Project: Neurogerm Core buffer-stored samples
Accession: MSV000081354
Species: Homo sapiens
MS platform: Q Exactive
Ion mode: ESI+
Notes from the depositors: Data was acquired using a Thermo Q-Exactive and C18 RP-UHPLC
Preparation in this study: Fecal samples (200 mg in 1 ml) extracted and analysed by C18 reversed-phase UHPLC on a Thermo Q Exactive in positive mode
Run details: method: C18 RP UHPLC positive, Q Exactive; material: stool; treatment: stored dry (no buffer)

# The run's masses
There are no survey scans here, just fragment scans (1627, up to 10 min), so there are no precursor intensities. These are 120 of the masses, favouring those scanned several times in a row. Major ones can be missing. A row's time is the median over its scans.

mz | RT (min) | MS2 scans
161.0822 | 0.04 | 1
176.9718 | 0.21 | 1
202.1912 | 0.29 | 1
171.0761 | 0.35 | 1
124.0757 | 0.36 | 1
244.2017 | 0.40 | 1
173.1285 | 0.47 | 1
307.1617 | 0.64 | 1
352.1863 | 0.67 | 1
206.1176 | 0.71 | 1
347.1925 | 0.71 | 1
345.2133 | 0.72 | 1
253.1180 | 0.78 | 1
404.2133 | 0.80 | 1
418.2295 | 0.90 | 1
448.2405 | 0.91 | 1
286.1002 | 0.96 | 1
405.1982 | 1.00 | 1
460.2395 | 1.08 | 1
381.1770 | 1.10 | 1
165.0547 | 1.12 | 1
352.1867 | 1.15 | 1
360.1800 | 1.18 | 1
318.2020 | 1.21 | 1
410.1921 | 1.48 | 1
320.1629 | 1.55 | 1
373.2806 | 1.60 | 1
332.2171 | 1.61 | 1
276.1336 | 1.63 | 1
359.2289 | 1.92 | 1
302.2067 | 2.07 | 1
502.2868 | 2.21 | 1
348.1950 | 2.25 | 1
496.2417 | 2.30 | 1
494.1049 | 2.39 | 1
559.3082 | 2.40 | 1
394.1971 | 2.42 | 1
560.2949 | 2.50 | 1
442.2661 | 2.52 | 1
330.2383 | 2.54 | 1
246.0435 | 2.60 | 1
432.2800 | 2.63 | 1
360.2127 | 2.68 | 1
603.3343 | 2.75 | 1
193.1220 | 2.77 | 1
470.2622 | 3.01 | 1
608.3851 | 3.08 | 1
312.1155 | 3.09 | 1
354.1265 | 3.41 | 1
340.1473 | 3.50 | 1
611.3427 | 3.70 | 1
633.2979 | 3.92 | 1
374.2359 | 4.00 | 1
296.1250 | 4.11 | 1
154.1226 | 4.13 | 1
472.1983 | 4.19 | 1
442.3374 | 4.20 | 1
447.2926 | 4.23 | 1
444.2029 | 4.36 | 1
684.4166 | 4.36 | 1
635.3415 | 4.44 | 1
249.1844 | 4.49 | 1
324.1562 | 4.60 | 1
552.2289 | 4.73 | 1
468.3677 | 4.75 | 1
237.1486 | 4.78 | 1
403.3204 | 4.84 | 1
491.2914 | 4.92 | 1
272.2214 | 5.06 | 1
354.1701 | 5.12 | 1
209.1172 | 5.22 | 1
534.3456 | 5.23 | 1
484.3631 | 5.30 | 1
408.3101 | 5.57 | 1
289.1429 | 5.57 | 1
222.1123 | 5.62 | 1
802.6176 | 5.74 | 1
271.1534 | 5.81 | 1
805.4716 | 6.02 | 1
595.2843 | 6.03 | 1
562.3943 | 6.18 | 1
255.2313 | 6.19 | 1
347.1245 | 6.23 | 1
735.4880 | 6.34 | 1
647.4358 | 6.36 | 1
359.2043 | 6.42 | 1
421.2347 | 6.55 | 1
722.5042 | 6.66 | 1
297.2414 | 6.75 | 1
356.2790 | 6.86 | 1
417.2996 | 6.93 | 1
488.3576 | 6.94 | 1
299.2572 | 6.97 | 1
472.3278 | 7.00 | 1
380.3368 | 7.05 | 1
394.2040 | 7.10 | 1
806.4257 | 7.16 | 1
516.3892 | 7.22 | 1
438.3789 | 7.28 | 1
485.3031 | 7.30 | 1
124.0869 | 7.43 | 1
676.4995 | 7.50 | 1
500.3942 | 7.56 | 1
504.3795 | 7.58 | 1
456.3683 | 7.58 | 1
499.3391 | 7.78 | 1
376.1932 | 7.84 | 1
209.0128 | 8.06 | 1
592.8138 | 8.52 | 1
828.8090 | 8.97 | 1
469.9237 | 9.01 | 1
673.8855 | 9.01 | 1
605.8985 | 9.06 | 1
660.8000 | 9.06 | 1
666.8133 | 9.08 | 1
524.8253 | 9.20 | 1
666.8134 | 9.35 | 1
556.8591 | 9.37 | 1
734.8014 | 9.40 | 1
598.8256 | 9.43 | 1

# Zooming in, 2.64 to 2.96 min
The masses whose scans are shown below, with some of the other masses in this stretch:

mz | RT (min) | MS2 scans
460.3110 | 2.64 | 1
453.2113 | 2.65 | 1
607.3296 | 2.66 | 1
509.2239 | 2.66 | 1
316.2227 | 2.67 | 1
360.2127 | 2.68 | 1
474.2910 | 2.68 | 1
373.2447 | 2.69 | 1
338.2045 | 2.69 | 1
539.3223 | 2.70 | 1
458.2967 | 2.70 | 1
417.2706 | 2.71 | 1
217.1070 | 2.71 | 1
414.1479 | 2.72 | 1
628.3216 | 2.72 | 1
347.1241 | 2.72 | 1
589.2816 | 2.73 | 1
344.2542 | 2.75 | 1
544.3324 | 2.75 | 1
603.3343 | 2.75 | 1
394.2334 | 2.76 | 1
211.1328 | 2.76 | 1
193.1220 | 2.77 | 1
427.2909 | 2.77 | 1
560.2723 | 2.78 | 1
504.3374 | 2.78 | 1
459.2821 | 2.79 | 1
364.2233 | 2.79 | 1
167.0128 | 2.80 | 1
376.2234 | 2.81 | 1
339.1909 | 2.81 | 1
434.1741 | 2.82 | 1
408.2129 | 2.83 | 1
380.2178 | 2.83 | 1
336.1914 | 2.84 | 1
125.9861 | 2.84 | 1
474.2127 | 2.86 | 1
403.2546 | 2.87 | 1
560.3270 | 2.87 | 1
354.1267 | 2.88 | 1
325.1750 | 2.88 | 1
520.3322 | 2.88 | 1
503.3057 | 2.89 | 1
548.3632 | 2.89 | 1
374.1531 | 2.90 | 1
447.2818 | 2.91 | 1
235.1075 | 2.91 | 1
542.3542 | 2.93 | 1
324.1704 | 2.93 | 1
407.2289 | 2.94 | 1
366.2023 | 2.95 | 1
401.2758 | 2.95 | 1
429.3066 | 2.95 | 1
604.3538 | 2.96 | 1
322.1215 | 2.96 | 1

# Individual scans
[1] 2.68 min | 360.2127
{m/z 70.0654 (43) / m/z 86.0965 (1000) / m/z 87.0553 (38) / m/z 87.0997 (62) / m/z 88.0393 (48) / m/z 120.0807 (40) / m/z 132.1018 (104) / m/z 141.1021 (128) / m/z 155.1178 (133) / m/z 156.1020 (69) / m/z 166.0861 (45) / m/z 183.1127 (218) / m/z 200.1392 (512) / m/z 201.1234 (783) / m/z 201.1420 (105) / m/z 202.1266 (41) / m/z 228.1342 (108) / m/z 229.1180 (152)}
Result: Tentatively Leu-Asp-Ile, CCC(C)C(NC(=O)C(CC(=O)O)NC(=O)C(N)CC(C)C)C(=O)O or a related isomer (C16H29N3O6, [M+H]+). Estimated probability 0.51.
Assigned peaks: 70.0654 C4H8N+ | 86.0965 C5H12N+ | 88.0393 C3H6NO2+ | 120.0807 C8H10N+ | 132.1018 C6H14NO2+ | 141.1021 C7H13N2O+ | 155.1178 C8H15N2O+ | 156.1020 C8H14NO2+ | 166.0861 C9H12NO2+ | 183.1127 C9H15N2O2+ | 200.1392 C9H18N3O2+ | 201.1234 C9H17N2O3+ | 228.1342 C10H18N3O3+ | 229.1180 C10H17N2O4+
Structure candidates for C16H29N3O6 [M+H]+, most likely first: 0.10 Leu-Asp-Ile, CCC(C)C(NC(=O)C(CC(=O)O)NC(=O)C(N)CC(C)C)C(=O)O | 0.08 Ile-Asp-Ile, CCC(C)C(N)C(=O)NC(CC(=O)O)C(=O)NC(C(=O)O)C(C)CC | 0.06 Leu-Asp-Leu, CC(C)CC(N)C(=O)NC(CC(=O)O)C(=O)NC(CC(C)C)C(=O)O | 0.04 Ile-Asp-Leu, CCC(C)C(N)C(=O)NC(CC(=O)O)C(=O)NC(CC(C)C)C(=O)O | 0.72 other

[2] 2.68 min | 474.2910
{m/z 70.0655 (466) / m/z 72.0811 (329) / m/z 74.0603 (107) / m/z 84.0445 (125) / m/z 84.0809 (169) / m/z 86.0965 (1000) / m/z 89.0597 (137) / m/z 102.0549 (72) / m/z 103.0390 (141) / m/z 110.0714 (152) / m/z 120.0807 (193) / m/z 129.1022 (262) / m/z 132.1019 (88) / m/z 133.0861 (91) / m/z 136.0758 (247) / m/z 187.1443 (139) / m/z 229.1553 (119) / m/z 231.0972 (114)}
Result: Composition C20H44NO11+; not identified further. A better scan would help confirm this. Estimated probability 0.93.
Assigned peaks: 89.0597 C4H9O2+ | 103.0390 C4H7O3+ | 133.0861 C6H13O3+

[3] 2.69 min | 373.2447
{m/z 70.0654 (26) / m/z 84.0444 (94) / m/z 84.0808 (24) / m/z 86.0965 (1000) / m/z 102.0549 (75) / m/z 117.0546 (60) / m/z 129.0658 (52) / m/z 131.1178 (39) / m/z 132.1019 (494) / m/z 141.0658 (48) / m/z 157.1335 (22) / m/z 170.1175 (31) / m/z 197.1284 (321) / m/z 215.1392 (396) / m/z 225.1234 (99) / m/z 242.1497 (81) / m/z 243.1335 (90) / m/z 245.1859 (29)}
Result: Tentatively Gln-Leu-Ile, CCC(C)C(NC(=O)C(CC(C)C)NC(=O)C(N)CCC(N)=O)C(=O)O or a related isomer (C17H32N4O5, [M+H]+). Estimated probability 0.51.
Assigned peaks: 84.0444 C4H6NO+ | 86.0965 C5H12N+ | 102.0549 C4H8NO2+ | 117.0546 C5H9O3+ | 129.0658 C5H9N2O2+ | 132.1019 C6H14NO2+ | 141.0658 C6H9N2O2+ | 197.1284 C10H17N2O2+ | 215.1392 C10H19N2O3+ | 225.1234 C11H17N2O3+ | 242.1497 C11H20N3O3+ | 243.1335 C11H19N2O4+

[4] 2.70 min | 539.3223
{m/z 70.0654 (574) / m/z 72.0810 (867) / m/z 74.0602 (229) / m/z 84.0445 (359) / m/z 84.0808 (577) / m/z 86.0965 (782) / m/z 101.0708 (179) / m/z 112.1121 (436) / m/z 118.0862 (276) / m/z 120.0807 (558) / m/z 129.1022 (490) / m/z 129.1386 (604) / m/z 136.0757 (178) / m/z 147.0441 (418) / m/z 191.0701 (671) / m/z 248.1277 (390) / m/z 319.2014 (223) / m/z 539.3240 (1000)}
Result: Likely formula C30H42N4O5 ([M+H]+, ion C30H43N4O5+). Estimated probability 0.89.
Assigned peaks: 70.0654 C4H8N+ | 72.0810 C4H10N+ | 74.0602 C3H8NO+ | 84.0445 C4H6NO+ | 84.0808 C5H10N+ | 86.0965 C5H12N+ | 101.0708 C4H9N2O+ | 112.1121 C7H14N+ | 118.0862 C5H12NO2+ | 120.0807 C8H10N+ | 129.1022 C6H13N2O+ | 129.1386 C7H17N2+ | 136.0757 C8H10NO+ | 147.0441 C9H7O2+ | 191.0701 C11H11O3+ | 248.1277 C14H18NO3+ | 319.2014 C18H27N2O3+ | 539.3240 precursor

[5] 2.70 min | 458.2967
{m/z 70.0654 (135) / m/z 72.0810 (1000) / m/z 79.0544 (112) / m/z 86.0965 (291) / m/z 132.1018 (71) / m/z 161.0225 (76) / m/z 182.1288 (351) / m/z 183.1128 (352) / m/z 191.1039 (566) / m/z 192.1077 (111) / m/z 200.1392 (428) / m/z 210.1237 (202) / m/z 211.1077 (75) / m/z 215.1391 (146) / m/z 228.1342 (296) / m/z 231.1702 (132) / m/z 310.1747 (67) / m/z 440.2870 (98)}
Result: Best ion formula, uncertain: C21H40N5O6+. Estimated probability 0.86.
Assigned peaks: 70.0654 C4H8N+ | 72.0810 C4H10N+ | 79.0544 C6H7+ | 86.0965 C5H12N+ | 132.1018 C6H14NO2+ | 161.0225 C9H5O3+ | 182.1288 C9H16N3O+ | 183.1128 C9H15N2O2+ | 200.1392 C9H18N3O2+ | 210.1237 C10H16N3O2+ | 211.1077 C10H15N2O3+ | 215.1391 C10H19N2O3+ | 228.1342 C10H18N3O3+ | 231.1702 C11H23N2O3+ | 440.2870 C21H38N5O5+

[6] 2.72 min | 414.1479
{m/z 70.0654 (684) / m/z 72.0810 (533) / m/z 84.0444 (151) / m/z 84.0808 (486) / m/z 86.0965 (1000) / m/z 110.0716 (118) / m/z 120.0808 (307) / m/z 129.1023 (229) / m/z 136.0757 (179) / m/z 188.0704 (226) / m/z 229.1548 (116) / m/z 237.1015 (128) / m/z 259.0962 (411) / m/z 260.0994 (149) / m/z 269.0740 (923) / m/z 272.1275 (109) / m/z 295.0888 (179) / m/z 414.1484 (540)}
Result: Best ion formula, uncertain: C21H24N3O4S+. Estimated probability 0.56.
Assigned peaks: 70.0654 C4H8N+ | 72.0810 C4H10N+ | 84.0444 C4H6NO+ | 84.0808 C5H10N+ | 86.0965 C5H12N+ | 110.0716 C5H8N3+ | 120.0808 C8H10N+ | 129.1023 C6H13N2O+ | 136.0757 C8H10NO+ | 188.0704 C11H10NO2+ | 237.1015 C15H13N2O+ | 259.0962 C15H15O4+ | 269.0740 C15H13N2OS+ | 272.1275 C16H18NO3+ | 295.0888 C17H15N2OS+ | 414.1484 precursor
Structure candidates for C21H23N3O4S [M+H]+, most likely first: 0.06 O=C(O)COCCN1CCN(C2=Nc3ccccc3Sc3ccc(O)cc32)CC1 (in silico) | 0.04 O=C(O)COCCN1CCN(C2=Nc3ccc(O)cc3Sc3ccccc32)CC1 (in silico) | 0.04 O=C(O)COCCN1CCN(C2=Nc3cccc(O)c3Sc3ccccc32)CC1 (in silico) | 0.86 other

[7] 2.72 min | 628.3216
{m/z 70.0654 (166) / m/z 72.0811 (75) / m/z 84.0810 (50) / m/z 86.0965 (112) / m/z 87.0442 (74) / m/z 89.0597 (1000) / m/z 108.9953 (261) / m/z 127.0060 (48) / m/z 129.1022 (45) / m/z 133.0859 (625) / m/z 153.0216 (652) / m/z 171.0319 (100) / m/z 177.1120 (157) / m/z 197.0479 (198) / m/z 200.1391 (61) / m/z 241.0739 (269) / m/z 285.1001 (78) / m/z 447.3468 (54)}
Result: By mass alone: 133.0859 C6H13O3+, 89.0597 C4H9O2+, 87.0442 C4H7O2+, 86.0965 C5H12N+, 84.0810 C5H10N+, 72.0811 C4H10N+, 70.0654 C4H8N+. Commonly read as 133.0859 (polyethylene glycol unit), 89.0597 (polyethylene glycol unit), 70.0654 (proline immonium), though other structures fit.

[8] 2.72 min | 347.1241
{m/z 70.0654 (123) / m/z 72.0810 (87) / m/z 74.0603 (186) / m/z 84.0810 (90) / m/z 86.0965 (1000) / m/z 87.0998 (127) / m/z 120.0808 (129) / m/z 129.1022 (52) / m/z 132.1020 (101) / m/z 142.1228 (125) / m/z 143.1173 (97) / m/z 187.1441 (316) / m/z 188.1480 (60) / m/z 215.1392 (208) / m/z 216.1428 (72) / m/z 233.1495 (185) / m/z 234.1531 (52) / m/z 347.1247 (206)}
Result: Best ion formula, uncertain: C17H19N2O6+. A better scan would help confirm this. Estimated probability 0.75.
Assigned peaks: 70.0654 C4H8N+ | 72.0810 C4H10N+ | 74.0603 C3H8NO+ | 84.0810 C5H10N+ | 86.0965 C5H12N+ | 120.0808 C8H10N+ | 129.1022 C6H13N2O+ | 347.1247 precursor

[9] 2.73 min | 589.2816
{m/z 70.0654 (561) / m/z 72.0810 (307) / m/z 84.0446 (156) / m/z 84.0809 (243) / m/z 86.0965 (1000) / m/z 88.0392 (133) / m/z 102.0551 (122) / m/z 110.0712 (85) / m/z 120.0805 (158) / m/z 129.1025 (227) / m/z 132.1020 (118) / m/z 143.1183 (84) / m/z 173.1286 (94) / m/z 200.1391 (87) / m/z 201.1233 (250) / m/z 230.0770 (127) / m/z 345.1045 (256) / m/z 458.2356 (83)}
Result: Best ion formula, uncertain: C24H41N6O11+. The call may need more than this one scan. Estimated probability 0.63.
Assigned peaks: 70.0654 C4H8N+ | 72.0810 C4H10N+ | 84.0446 C4H6NO+ | 84.0809 C5H10N+ | 86.0965 C5H12N+ | 88.0392 C3H6NO2+ | 102.0551 C4H8NO2+ | 110.0712 C5H8N3+ | 120.0805 C8H10N+ | 129.1025 C6H13N2O+ | 132.1020 C6H14NO2+ | 143.1183 C7H15N2O+ | 173.1286 C8H17N2O2+ | 200.1391 C9H18N3O2+ | 201.1233 C9H17N2O3+ | 230.0770 C8H12N3O5+ | 345.1045 C12H17N4O8+ | 458.2356 C17H36N3O11+

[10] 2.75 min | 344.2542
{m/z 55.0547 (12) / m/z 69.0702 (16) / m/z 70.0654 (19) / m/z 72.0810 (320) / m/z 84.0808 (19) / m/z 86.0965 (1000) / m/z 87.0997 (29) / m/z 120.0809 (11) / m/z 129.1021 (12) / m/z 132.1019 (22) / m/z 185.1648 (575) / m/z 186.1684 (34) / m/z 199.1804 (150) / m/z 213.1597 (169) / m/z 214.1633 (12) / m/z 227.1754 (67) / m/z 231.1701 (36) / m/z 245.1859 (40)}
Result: Likely formula C17H33N3O4 ([M+H]+, ion C17H34N3O4+). Estimated probability 0.99. Class: Polypeptides.
Assigned peaks: 72.0810 C4H10N+ | 86.0965 C5H12N+ | 185.1648 C10H21N2O+ | 199.1804 C11H23N2O+ | 213.1597 C11H21N2O2+ | 227.1754 C12H23N2O2+ | 245.1859 C12H25N2O3+
Structure candidates for C17H33N3O4 [M+H]+, most likely first: 0.06 Val-Ile-Ile, CCC(C)C(NC(=O)C(NC(=O)C(N)C(C)C)C(C)CC)C(=O)O | 0.04 Val-Ile-Leu, CCC(C)C(NC(=O)C(N)C(C)C)C(=O)NC(CC(C)C)C(=O)O | 0.03 Val-Leu-Ile, CCC(C)C(NC(=O)C(CC(C)C)NC(=O)C(N)C(C)C)C(=O)O | 0.87 other

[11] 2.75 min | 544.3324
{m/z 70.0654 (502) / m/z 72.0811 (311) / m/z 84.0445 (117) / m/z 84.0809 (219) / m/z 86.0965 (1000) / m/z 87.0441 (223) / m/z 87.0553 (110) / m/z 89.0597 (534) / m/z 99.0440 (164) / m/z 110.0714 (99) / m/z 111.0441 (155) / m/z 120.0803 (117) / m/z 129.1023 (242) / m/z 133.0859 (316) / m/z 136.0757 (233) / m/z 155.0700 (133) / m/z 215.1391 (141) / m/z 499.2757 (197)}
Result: Best ion formula, uncertain: C24H50NO12+. A better scan would help confirm this. Estimated probability 0.73.
Assigned peaks: 87.0441 C4H7O2+ | 89.0597 C4H9O2+ | 99.0440 C5H7O2+ | 111.0441 C6H7O2+ | 133.0859 C6H13O3+ | 155.0700 C8H11O3+ | 499.2757 C22H43O12+

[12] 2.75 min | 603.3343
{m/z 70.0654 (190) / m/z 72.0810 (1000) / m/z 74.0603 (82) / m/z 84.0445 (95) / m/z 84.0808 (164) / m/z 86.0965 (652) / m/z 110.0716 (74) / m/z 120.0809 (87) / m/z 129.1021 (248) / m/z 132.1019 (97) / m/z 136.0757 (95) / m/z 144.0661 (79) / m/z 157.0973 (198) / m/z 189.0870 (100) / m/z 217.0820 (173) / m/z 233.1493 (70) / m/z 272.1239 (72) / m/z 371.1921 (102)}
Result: Best ion formula, uncertain: C26H47N6O10+. This ion alone may not settle the call. Estimated probability 0.72.
Assigned peaks: 70.0654 C4H8N+ | 72.0810 C4H10N+ | 74.0603 C3H8NO+ | 84.0445 C4H6NO+ | 84.0808 C5H10N+ | 86.0965 C5H12N+ | 110.0716 C5H8N3+ | 120.0809 C8H10N+ | 129.1021 C6H13N2O+ | 132.1019 C6H14NO2+ | 136.0757 C8H10NO+ | 144.0661 C6H10NO3+ | 157.0973 C7H13N2O2+ | 189.0870 C7H13N2O4+ | 217.0820 C8H13N2O5+ | 233.1493 C10H21N2O4+ | 272.1239 C11H18N3O5+

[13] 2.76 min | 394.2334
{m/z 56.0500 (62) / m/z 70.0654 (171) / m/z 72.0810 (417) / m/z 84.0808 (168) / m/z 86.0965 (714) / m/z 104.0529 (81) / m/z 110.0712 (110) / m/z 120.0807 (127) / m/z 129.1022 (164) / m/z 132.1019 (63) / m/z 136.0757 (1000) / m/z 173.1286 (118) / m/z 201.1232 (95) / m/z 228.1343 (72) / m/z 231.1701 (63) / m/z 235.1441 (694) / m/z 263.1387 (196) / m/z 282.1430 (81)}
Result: Tentatively Tyr-Val-Ile, CCC(C)C(NC(=O)C(NC(=O)C(N)Cc1ccc(O)cc1)C(C)C)C(=O)O or a related isomer (C20H31N3O5, [M+H]+). Estimated probability 0.52.
Assigned peaks: 56.0500 C3H6N+ | 70.0654 C4H8N+ | 72.0810 C4H10N+ | 84.0808 C5H10N+ | 86.0965 C5H12N+ | 110.0712 C5H8N3+ | 120.0807 C8H10N+ | 129.1022 C6H13N2O+ | 132.1019 C6H14NO2+ | 136.0757 C8H10NO+ | 173.1286 C8H17N2O2+ | 201.1232 C9H17N2O3+ | 228.1343 C10H18N3O3+ | 231.1701 C11H23N2O3+ | 235.1441 C13H19N2O2+ | 263.1387 C14H19N2O3+
Structure candidates for C20H31N3O5 [M+H]+, most likely first: 0.20 Tyr-Val-Ile, CCC(C)C(NC(=O)C(NC(=O)C(N)Cc1ccc(O)cc1)C(C)C)C(=O)O | 0.04 Tyr-Val-Leu, CC(C)CC(NC(=O)C(NC(=O)C(N)Cc1ccc(O)cc1)C(C)C)C(=O)O | 0.76 other

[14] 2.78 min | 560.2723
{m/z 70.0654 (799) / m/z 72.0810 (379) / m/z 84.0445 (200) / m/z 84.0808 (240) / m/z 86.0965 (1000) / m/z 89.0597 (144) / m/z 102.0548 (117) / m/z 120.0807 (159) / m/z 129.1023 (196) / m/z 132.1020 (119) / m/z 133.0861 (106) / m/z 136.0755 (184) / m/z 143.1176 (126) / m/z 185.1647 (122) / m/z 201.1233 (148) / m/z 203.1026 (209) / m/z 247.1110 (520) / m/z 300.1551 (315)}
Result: Likely formula C24H41N5O8S ([M+H]+, ion C24H42N5O8S+). Estimated probability 0.74.
Assigned peaks: 70.0654 C4H8N+ | 72.0810 C4H10N+ | 84.0445 C4H6NO+ | 84.0808 C5H10N+ | 86.0965 C5H12N+ | 89.0597 C4H9O2+ | 102.0548 C4H8NO2+ | 120.0807 C8H10N+ | 129.1023 C6H13N2O+ | 132.1020 C6H14NO2+ | 133.0861 C6H13O3+ | 136.0755 C8H10NO+ | 143.1176 C7H15N2O+ | 185.1647 C10H21N2O+ | 201.1233 C9H17N2O3+ | 203.1026 C8H15N2O4+ | 300.1551 C13H22N3O5+

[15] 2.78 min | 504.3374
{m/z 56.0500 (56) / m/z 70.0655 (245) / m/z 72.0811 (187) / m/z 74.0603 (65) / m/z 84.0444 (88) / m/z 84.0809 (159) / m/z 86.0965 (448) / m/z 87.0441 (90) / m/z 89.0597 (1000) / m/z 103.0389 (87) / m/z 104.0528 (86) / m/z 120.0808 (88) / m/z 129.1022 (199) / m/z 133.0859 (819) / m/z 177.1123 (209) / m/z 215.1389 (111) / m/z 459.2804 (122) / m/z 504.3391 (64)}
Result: Best ion formula, uncertain: C22H50NO11+. Estimated probability 0.70.
Assigned peaks: 87.0441 C4H7O2+ | 89.0597 C4H9O2+ | 103.0389 C4H7O3+ | 133.0859 C6H13O3+ | 177.1123 C8H17O4+ | 459.2804 C20H43O11+ | 504.3391 precursor

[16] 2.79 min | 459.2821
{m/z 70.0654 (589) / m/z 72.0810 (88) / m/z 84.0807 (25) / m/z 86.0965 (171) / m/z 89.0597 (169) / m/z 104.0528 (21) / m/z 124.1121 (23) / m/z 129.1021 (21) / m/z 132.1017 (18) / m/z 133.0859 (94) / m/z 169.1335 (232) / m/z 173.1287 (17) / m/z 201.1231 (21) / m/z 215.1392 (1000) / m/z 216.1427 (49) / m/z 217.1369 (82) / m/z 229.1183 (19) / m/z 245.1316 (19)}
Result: Best ion formula, uncertain: C21H39N4O7+. A better scan would help confirm this. Estimated probability 0.84.
Assigned peaks: 70.0654 C4H8N+ | 72.0810 C4H10N+ | 86.0965 C5H12N+ | 89.0597 C4H9O2+ | 133.0859 C6H13O3+ | 169.1335 C9H17N2O+ | 215.1392 C10H19N2O3+

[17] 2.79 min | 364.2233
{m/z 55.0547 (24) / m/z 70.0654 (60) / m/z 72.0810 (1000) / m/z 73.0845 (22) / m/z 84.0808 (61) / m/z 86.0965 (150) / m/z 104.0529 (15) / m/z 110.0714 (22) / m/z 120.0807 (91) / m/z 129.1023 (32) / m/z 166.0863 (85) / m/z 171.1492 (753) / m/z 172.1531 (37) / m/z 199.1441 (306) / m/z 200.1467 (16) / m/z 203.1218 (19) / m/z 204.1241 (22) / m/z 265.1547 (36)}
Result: Likely Val-Val-Phe, CC(C)C(N)C(=O)NC(C(=O)NC(Cc1ccccc1)C(=O)O)C(C)C or a close isomer (C19H29N3O4, [M+H]+). Estimated probability 0.75. Class: Polypeptides.
Assigned peaks: 70.0654 C4H8N+ | 72.0810 C4H10N+ | 84.0808 C5H10N+ | 86.0965 C5H12N+ | 120.0807 C8H10N+ | 166.0863 C9H12NO2+ | 171.1492 C9H19N2O+ | 199.1441 C10H19N2O2+

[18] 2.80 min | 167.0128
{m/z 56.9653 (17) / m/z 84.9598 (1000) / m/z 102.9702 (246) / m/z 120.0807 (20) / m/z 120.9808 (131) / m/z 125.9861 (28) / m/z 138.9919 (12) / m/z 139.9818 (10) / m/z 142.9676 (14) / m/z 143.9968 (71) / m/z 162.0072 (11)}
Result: Reads as inorganic or metal-containing ion. Estimated probability 0.80.

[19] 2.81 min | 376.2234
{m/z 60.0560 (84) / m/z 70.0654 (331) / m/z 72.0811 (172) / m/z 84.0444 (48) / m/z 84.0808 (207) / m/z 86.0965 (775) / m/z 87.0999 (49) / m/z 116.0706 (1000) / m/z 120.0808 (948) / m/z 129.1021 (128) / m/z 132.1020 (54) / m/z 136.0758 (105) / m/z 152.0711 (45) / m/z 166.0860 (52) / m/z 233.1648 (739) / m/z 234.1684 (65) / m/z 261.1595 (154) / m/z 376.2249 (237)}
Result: Tentatively Leu-Phe-Pro, CC(C)CC(N)C(=O)NC(Cc1ccccc1)C(=O)N1CCCC1C(=O)O or a related isomer (C20H29N3O4, [M+H]+). Estimated probability 0.52.
Assigned peaks: 70.0654 C4H8N+ | 72.0811 C4H10N+ | 84.0444 C4H6NO+ | 84.0808 C5H10N+ | 86.0965 C5H12N+ | 116.0706 C5H10NO2+ | 120.0808 C8H10N+ | 129.1021 C6H13N2O+ | 132.1020 C6H14NO2+ | 136.0758 C8H10NO+ | 152.0711 C8H10NO2+ | 166.0860 C9H12NO2+ | 233.1648 C14H21N2O+ | 261.1595 C15H21N2O2+ | 376.2249 precursor
Structure candidates for C20H29N3O4 [M+H]+, most likely first: 0.25 Leu-Phe-Pro, CC(C)CC(N)C(=O)NC(Cc1ccccc1)C(=O)N1CCCC1C(=O)O | 0.09 Ile-Phe-Pro, CCC(C)C(N)C(=O)NC(Cc1ccccc1)C(=O)N1CCCC1C(=O)O | 0.04 Phe-Leu-Pro, CC(C)CC(NC(=O)C(N)Cc1ccccc1)C(=O)N1CCCC1C(=O)O | 0.04 Phe-Ile-Pro, CCC(C)C(NC(=O)C(N)Cc1ccccc1)C(=O)N1CCCC1C(=O)O | 0.58 other

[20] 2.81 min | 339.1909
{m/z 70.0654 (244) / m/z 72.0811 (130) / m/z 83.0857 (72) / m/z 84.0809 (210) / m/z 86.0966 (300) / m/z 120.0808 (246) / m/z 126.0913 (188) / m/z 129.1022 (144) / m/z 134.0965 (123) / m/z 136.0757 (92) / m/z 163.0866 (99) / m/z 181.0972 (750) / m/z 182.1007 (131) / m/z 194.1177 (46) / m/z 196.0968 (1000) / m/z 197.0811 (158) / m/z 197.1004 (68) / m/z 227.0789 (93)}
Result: Best ion formula, uncertain: C17H27N2O5+. This ion alone may not settle the call. Estimated probability 0.72.
Assigned peaks: 70.0654 C4H8N+ | 72.0811 C4H10N+ | 83.0857 C6H11+ | 84.0809 C5H10N+ | 86.0966 C5H12N+ | 120.0808 C8H10N+ | 126.0913 C7H12NO+ | 129.1022 C6H13N2O+ | 134.0965 C9H12N+ | 136.0757 C8H10NO+ | 163.0866 C9H11N2O+ | 181.0972 C9H13N2O2+ | 194.1177 C11H16NO2+ | 196.0968 C10H14NO3+ | 197.0811 C10H13O4+

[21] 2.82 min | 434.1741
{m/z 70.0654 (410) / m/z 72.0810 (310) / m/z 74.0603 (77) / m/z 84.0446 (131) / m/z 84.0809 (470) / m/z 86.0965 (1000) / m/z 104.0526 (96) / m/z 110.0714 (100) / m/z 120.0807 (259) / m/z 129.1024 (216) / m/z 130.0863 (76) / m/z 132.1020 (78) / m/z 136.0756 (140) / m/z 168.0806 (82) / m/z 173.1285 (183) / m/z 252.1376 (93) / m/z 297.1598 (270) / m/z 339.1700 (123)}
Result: Candidate ion formulas, none certain: C21H28N3O5S+ 0.71. If right, neutral C21H27N3O5S, [M+H]+. If C21H28N3O5S+: assigned ions: 339.1700 C20H23N2O3+, 297.1598 C18H21N2O2+, 173.1285 C8H17N2O2+, 136.0756 C8H10NO+, 132.1020 C6H14NO2+, 130.0863 C6H12NO2+, 129.1024 C6H13N2O+, 120.0807 C8H10N+, 110.0714 C5H8N3+, 104.0526 C4H10NS+, 86.0965 C5H12N+, 84.0809 C5H10N+, 84.0446 C4H6NO+, 74.0603 C3H8NO+, 72.0810 C4H10N+, 70.0654 C4H8N+.

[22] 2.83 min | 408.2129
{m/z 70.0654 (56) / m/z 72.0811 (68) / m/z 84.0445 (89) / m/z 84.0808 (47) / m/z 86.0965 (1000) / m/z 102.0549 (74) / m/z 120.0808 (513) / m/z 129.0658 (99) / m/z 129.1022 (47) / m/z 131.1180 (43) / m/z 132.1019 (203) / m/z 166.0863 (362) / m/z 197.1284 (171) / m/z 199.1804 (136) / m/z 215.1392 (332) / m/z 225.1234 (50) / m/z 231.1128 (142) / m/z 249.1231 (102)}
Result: Tentatively Glu-Ile-Phe, CCC(C)C(NC(=O)C(N)CCC(=O)O)C(=O)NC(Cc1ccccc1)C(=O)O or a related isomer (C20H29N3O6, [M+H]+). Estimated probability 0.53. Class: Polypeptides.
Assigned peaks: 70.0654 C4H8N+ | 72.0811 C4H10N+ | 84.0445 C4H6NO+ | 84.0808 C5H10N+ | 86.0965 C5H12N+ | 102.0549 C4H8NO2+ | 120.0808 C8H10N+ | 129.0658 C5H9N2O2+ | 129.1022 C6H13N2O+ | 131.1180 C6H15N2O+ | 132.1019 C6H14NO2+ | 166.0863 C9H12NO2+ | 197.1284 C10H17N2O2+ | 199.1804 C11H23N2O+ | 215.1392 C10H19N2O3+ | 225.1234 C11H17N2O3+ | 231.1128 C13H15N2O2+ | 249.1231 C13H17N2O3+

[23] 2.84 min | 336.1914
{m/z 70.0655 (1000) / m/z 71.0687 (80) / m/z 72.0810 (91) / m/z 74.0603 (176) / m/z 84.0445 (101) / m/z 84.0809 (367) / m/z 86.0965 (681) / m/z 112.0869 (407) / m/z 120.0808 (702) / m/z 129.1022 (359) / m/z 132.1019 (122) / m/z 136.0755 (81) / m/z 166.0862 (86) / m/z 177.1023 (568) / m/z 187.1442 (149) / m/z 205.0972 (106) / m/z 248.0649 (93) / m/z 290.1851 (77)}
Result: Tentatively Leu-Gly-Phe, CC(C)CC(N)C(=O)NCC(=O)NC(Cc1ccccc1)C(=O)O or a related isomer (C17H25N3O4, [M+H]+). Estimated probability 0.51.
Assigned peaks: 70.0655 C4H8N+ | 72.0810 C4H10N+ | 74.0603 C3H8NO+ | 84.0445 C4H6NO+ | 84.0809 C5H10N+ | 86.0965 C5H12N+ | 112.0869 C5H10N3+ | 120.0808 C8H10N+ | 129.1022 C6H13N2O+ | 132.1019 C6H14NO2+ | 136.0755 C8H10NO+ | 166.0862 C9H12NO2+ | 177.1023 C10H13N2O+ | 187.1442 C9H19N2O2+ | 205.0972 C11H13N2O2+ | 290.1851 C16H24N3O2+
Structure candidates for C17H25N3O4 [M+H]+, most likely first: 0.14 Leu-Gly-Phe, CC(C)CC(N)C(=O)NCC(=O)NC(Cc1ccccc1)C(=O)O | 0.06 Ile-Gly-Phe, CCC(C)C(N)C(=O)NCC(=O)NC(Cc1ccccc1)C(=O)O | 0.05 Gly-Leu-Phe, CC(C)CC(NC(=O)CN)C(=O)NC(Cc1ccccc1)C(=O)O | 0.75 other

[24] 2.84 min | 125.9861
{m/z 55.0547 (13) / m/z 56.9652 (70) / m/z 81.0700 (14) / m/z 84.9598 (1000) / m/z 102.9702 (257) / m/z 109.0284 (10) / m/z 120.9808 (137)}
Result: Likely calcium adduct ion: CaC3H4NO2+. Estimated probability 0.65.

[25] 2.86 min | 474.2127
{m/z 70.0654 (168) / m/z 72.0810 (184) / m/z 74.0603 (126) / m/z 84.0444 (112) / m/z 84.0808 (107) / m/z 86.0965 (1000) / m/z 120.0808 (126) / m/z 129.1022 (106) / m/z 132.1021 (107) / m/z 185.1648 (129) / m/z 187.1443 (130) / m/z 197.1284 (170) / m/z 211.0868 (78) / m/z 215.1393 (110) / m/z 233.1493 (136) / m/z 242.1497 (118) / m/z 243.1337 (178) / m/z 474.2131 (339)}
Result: By mass alone: 132.1021 C6H14NO2+, 129.1022 C6H13N2O+, 120.0808 C8H10N+, 86.0965 C5H12N+, 84.0808 C5H10N+, 84.0444 C4H6NO+, 74.0603 C3H8NO+, 72.0810 C4H10N+, 70.0654 C4H8N+. Commonly read as 86.0965 (leucine or isoleucine immonium), 70.0654 (proline immonium), though other structures fit. Candidate ion formulas, none certain: C26H28N5O4+ 0.36.

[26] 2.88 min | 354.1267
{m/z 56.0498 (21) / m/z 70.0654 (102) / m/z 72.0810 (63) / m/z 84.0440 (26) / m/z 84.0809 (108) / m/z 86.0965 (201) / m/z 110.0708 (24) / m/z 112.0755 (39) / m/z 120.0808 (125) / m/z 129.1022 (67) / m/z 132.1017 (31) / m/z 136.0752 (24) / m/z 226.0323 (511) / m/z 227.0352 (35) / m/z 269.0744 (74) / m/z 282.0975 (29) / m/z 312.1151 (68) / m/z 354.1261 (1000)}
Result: Best ion formula, uncertain: C19H20N3O2S+. Estimated probability 0.55.
Assigned peaks: 56.0498 C3H6N+ | 70.0654 C4H8N+ | 72.0810 C4H10N+ | 84.0440 C4H6NO+ | 84.0809 C5H10N+ | 86.0965 C5H12N+ | 110.0708 C5H8N3+ | 112.0755 C6H10NO+ | 120.0808 C8H10N+ | 129.1022 C6H13N2O+ | 136.0752 C8H10NO+ | 226.0323 C13H8NOS+ | 269.0744 C15H13N2OS+ | 354.1261 precursor

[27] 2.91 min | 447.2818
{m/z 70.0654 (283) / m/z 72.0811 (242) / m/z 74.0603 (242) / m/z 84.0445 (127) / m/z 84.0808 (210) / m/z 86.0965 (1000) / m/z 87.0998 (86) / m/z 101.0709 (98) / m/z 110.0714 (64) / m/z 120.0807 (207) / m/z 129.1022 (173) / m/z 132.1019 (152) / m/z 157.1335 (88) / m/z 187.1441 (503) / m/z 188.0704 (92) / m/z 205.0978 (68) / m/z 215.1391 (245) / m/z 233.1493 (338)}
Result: Likely formula C20H38N4O7 ([M+H]+, ion C20H39N4O7+). Estimated probability 0.84.
Assigned peaks: 70.0654 C4H8N+ | 72.0811 C4H10N+ | 74.0603 C3H8NO+ | 84.0445 C4H6NO+ | 84.0808 C5H10N+ | 86.0965 C5H12N+ | 101.0709 C4H9N2O+ | 110.0714 C5H8N3+ | 120.0807 C8H10N+ | 129.1022 C6H13N2O+ | 132.1019 C6H14NO2+ | 157.1335 C8H17N2O+ | 187.1441 C9H19N2O2+ | 188.0704 C11H10NO2+ | 205.0978 C11H13N2O2+ | 215.1391 C10H19N2O3+ | 233.1493 C10H21N2O4+

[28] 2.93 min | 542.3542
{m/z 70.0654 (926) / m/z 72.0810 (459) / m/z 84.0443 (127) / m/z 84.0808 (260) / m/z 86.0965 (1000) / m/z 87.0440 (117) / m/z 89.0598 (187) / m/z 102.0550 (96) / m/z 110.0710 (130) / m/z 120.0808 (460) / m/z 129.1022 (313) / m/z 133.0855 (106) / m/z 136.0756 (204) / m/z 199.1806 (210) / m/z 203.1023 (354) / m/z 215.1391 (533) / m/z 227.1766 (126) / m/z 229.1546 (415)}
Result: Tentatively CCC(C)C(NC(=O)C(N)CC(C)C)C(=O)NC(C(=O)NC(C(=O)N1CCCC1C(=O)O)C(C)O)C(C)C or a related isomer (C26H47N5O7, [M+H]+). Estimated probability 0.51.
Assigned peaks: 70.0654 C4H8N+ | 72.0810 C4H10N+ | 84.0443 C4H6NO+ | 84.0808 C5H10N+ | 86.0965 C5H12N+ | 87.0440 C4H7O2+ | 102.0550 C4H8NO2+ | 110.0710 C5H8N3+ | 120.0808 C8H10N+ | 129.1022 C6H13N2O+ | 136.0756 C8H10NO+ | 199.1806 C11H23N2O+ | 203.1023 C8H15N2O4+ | 215.1391 C10H19N2O3+ | 229.1546 C11H21N2O3+

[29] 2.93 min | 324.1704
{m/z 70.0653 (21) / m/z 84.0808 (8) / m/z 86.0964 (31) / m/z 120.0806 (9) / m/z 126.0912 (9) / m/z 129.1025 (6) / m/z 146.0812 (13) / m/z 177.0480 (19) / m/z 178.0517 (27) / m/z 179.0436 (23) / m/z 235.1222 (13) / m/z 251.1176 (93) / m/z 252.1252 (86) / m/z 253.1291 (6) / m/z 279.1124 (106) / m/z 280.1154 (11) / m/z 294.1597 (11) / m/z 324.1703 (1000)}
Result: Tentatively COc1ccc(-c2nc3ccc(C)cn3c2CC(=O)N(C)C)cc1 or a related isomer (C19H21N3O2, [M+H]+). Estimated probability 0.51. Class: Azoles.
Assigned peaks: 70.0653 C4H8N+ | 84.0808 C5H10N+ | 86.0964 C5H12N+ | 120.0806 C8H10N+ | 126.0912 C7H12NO+ | 129.1025 C6H13N2O+ | 235.1222 C16H15N2+ | 251.1176 C16H15N2O+ | 252.1252 C16H16N2O+• | 279.1124 C17H15N2O2+ | 294.1597 C18H20N3O+ | 324.1703 precursor
Structure candidates for C19H21N3O2 [M+H]+, most likely first: 0.06 COc1ccc(-c2nc3ccc(C)cn3c2CC(=O)N(C)C)cc1 | 0.06 Cc1ccc(-c2[nH]c3cc(=O)c(C)cn3c2CC(=O)N(C)C)cc1 | 0.05 Cc1ccc(-c2nc3c(O)cc(C)cn3c2CC(=O)N(C)C)cc1 | 0.83 other

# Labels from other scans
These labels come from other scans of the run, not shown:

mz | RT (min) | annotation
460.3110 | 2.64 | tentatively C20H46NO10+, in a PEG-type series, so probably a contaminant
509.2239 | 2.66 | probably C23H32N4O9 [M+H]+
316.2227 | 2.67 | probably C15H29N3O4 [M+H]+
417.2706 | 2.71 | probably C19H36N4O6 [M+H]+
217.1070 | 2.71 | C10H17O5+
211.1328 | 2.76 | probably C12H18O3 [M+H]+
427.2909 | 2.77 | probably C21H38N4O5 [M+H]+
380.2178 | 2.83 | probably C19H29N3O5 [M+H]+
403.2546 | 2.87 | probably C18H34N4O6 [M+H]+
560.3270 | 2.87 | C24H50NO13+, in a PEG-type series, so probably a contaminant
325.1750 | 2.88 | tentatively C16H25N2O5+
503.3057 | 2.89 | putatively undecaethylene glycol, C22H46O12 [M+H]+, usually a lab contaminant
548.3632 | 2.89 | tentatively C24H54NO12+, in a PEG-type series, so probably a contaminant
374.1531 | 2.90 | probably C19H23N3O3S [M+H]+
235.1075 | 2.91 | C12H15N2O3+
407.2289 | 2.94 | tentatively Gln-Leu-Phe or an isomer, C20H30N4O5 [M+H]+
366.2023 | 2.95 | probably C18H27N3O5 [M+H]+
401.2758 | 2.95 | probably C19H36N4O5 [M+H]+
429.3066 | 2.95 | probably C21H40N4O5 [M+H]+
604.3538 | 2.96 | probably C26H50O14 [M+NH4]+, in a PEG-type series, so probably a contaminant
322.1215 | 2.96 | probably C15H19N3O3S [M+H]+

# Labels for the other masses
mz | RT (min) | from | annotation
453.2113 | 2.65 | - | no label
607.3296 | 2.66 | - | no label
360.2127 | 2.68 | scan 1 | tentatively Leu-Asp-Ile or an isomer, C16H29N3O6 [M+H]+
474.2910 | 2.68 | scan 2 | probably C20H44NO11+
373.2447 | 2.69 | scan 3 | tentatively Gln-Leu-Ile or an isomer, C17H32N4O5 [M+H]+
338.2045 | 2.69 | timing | probably [M+Na]+ of the molecule that gives 316.2227 (C15H29N3O4)
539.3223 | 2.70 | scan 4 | probably C30H42N4O5 [M+H]+
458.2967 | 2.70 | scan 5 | tentatively C21H40N5O6+
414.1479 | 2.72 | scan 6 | tentatively C21H24N3O4S+
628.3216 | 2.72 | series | likely an ethoxylated polymer, one of a series with steps of C2H4O
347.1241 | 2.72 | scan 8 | tentatively C17H19N2O6+
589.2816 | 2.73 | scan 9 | tentatively C24H41N6O11+
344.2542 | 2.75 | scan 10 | probably C17H33N3O4 [M+H]+
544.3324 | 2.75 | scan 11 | tentatively C24H50NO12+
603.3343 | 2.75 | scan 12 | tentatively C26H47N6O10+
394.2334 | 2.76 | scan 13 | tentatively Tyr-Val-Ile or an isomer, C20H31N3O5 [M+H]+
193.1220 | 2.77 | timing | probably [M+H-H2O]+ of the molecule that gives 211.1328 (C12H18O3)
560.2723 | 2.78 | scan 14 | probably C24H41N5O8S [M+H]+
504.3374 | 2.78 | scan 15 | tentatively C22H50NO11+, in a PEG-type series, so probably a contaminant
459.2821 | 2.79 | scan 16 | tentatively C21H39N4O7+
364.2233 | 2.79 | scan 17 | likely Val-Val-Phe or an isomer, C19H29N3O4 [M+H]+
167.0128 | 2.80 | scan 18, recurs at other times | probably an inorganic or metal-containing ion (perhaps background, or a peak's tail)
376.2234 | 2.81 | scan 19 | tentatively Leu-Phe-Pro or an isomer, C20H29N3O4 [M+H]+
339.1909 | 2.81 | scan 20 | tentatively C17H27N2O5+
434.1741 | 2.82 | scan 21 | no label
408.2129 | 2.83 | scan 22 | tentatively Glu-Ile-Phe or an isomer, C20H29N3O6 [M+H]+
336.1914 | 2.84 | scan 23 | tentatively Leu-Gly-Phe or an isomer, C17H25N3O4 [M+H]+
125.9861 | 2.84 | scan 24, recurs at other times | probably a calcium adduct ion (perhaps background, or a peak's tail)
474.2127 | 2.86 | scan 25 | no label
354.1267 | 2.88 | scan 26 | tentatively C19H20N3O2S+
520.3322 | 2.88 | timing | probably [M+NH4]+ of the molecule that gives 503.3057 (putatively undecaethylene glycol), usually a lab contaminant
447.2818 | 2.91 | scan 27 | probably C20H38N4O7 [M+H]+
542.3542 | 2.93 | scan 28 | tentatively CCC(C)C(NC(=O)C(N)CC(C)C)C(=O)NC(C(=O)NC(C(=O)N1CCCC1C(=O)O)C(C)O)C(C)C or an isomer, C26H47N5O7 [M+H]+
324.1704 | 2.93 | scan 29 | tentatively COc1ccc(-c2nc3ccc(C)cn3c2CC(=O)N(C)C)cc1 or an isomer, C19H21N3O2 [M+H]+

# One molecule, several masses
- At 2.67 min, 2 masses probably come from one molecule, C15H29N3O4: 316.2227 [M+H]+ and 338.2045 [M+Na]+.
- At 2.76 min, 2 masses probably come from one molecule, C12H18O3: 211.1328 [M+H]+ and 193.1220 [M+H-H2O]+.
- At 2.89 min, 2 masses probably come from one molecule, putatively undecaethylene glycol (C22H46O12), usually a lab contaminant: 503.3057 [M+H]+ and 520.3322 [M+NH4]+.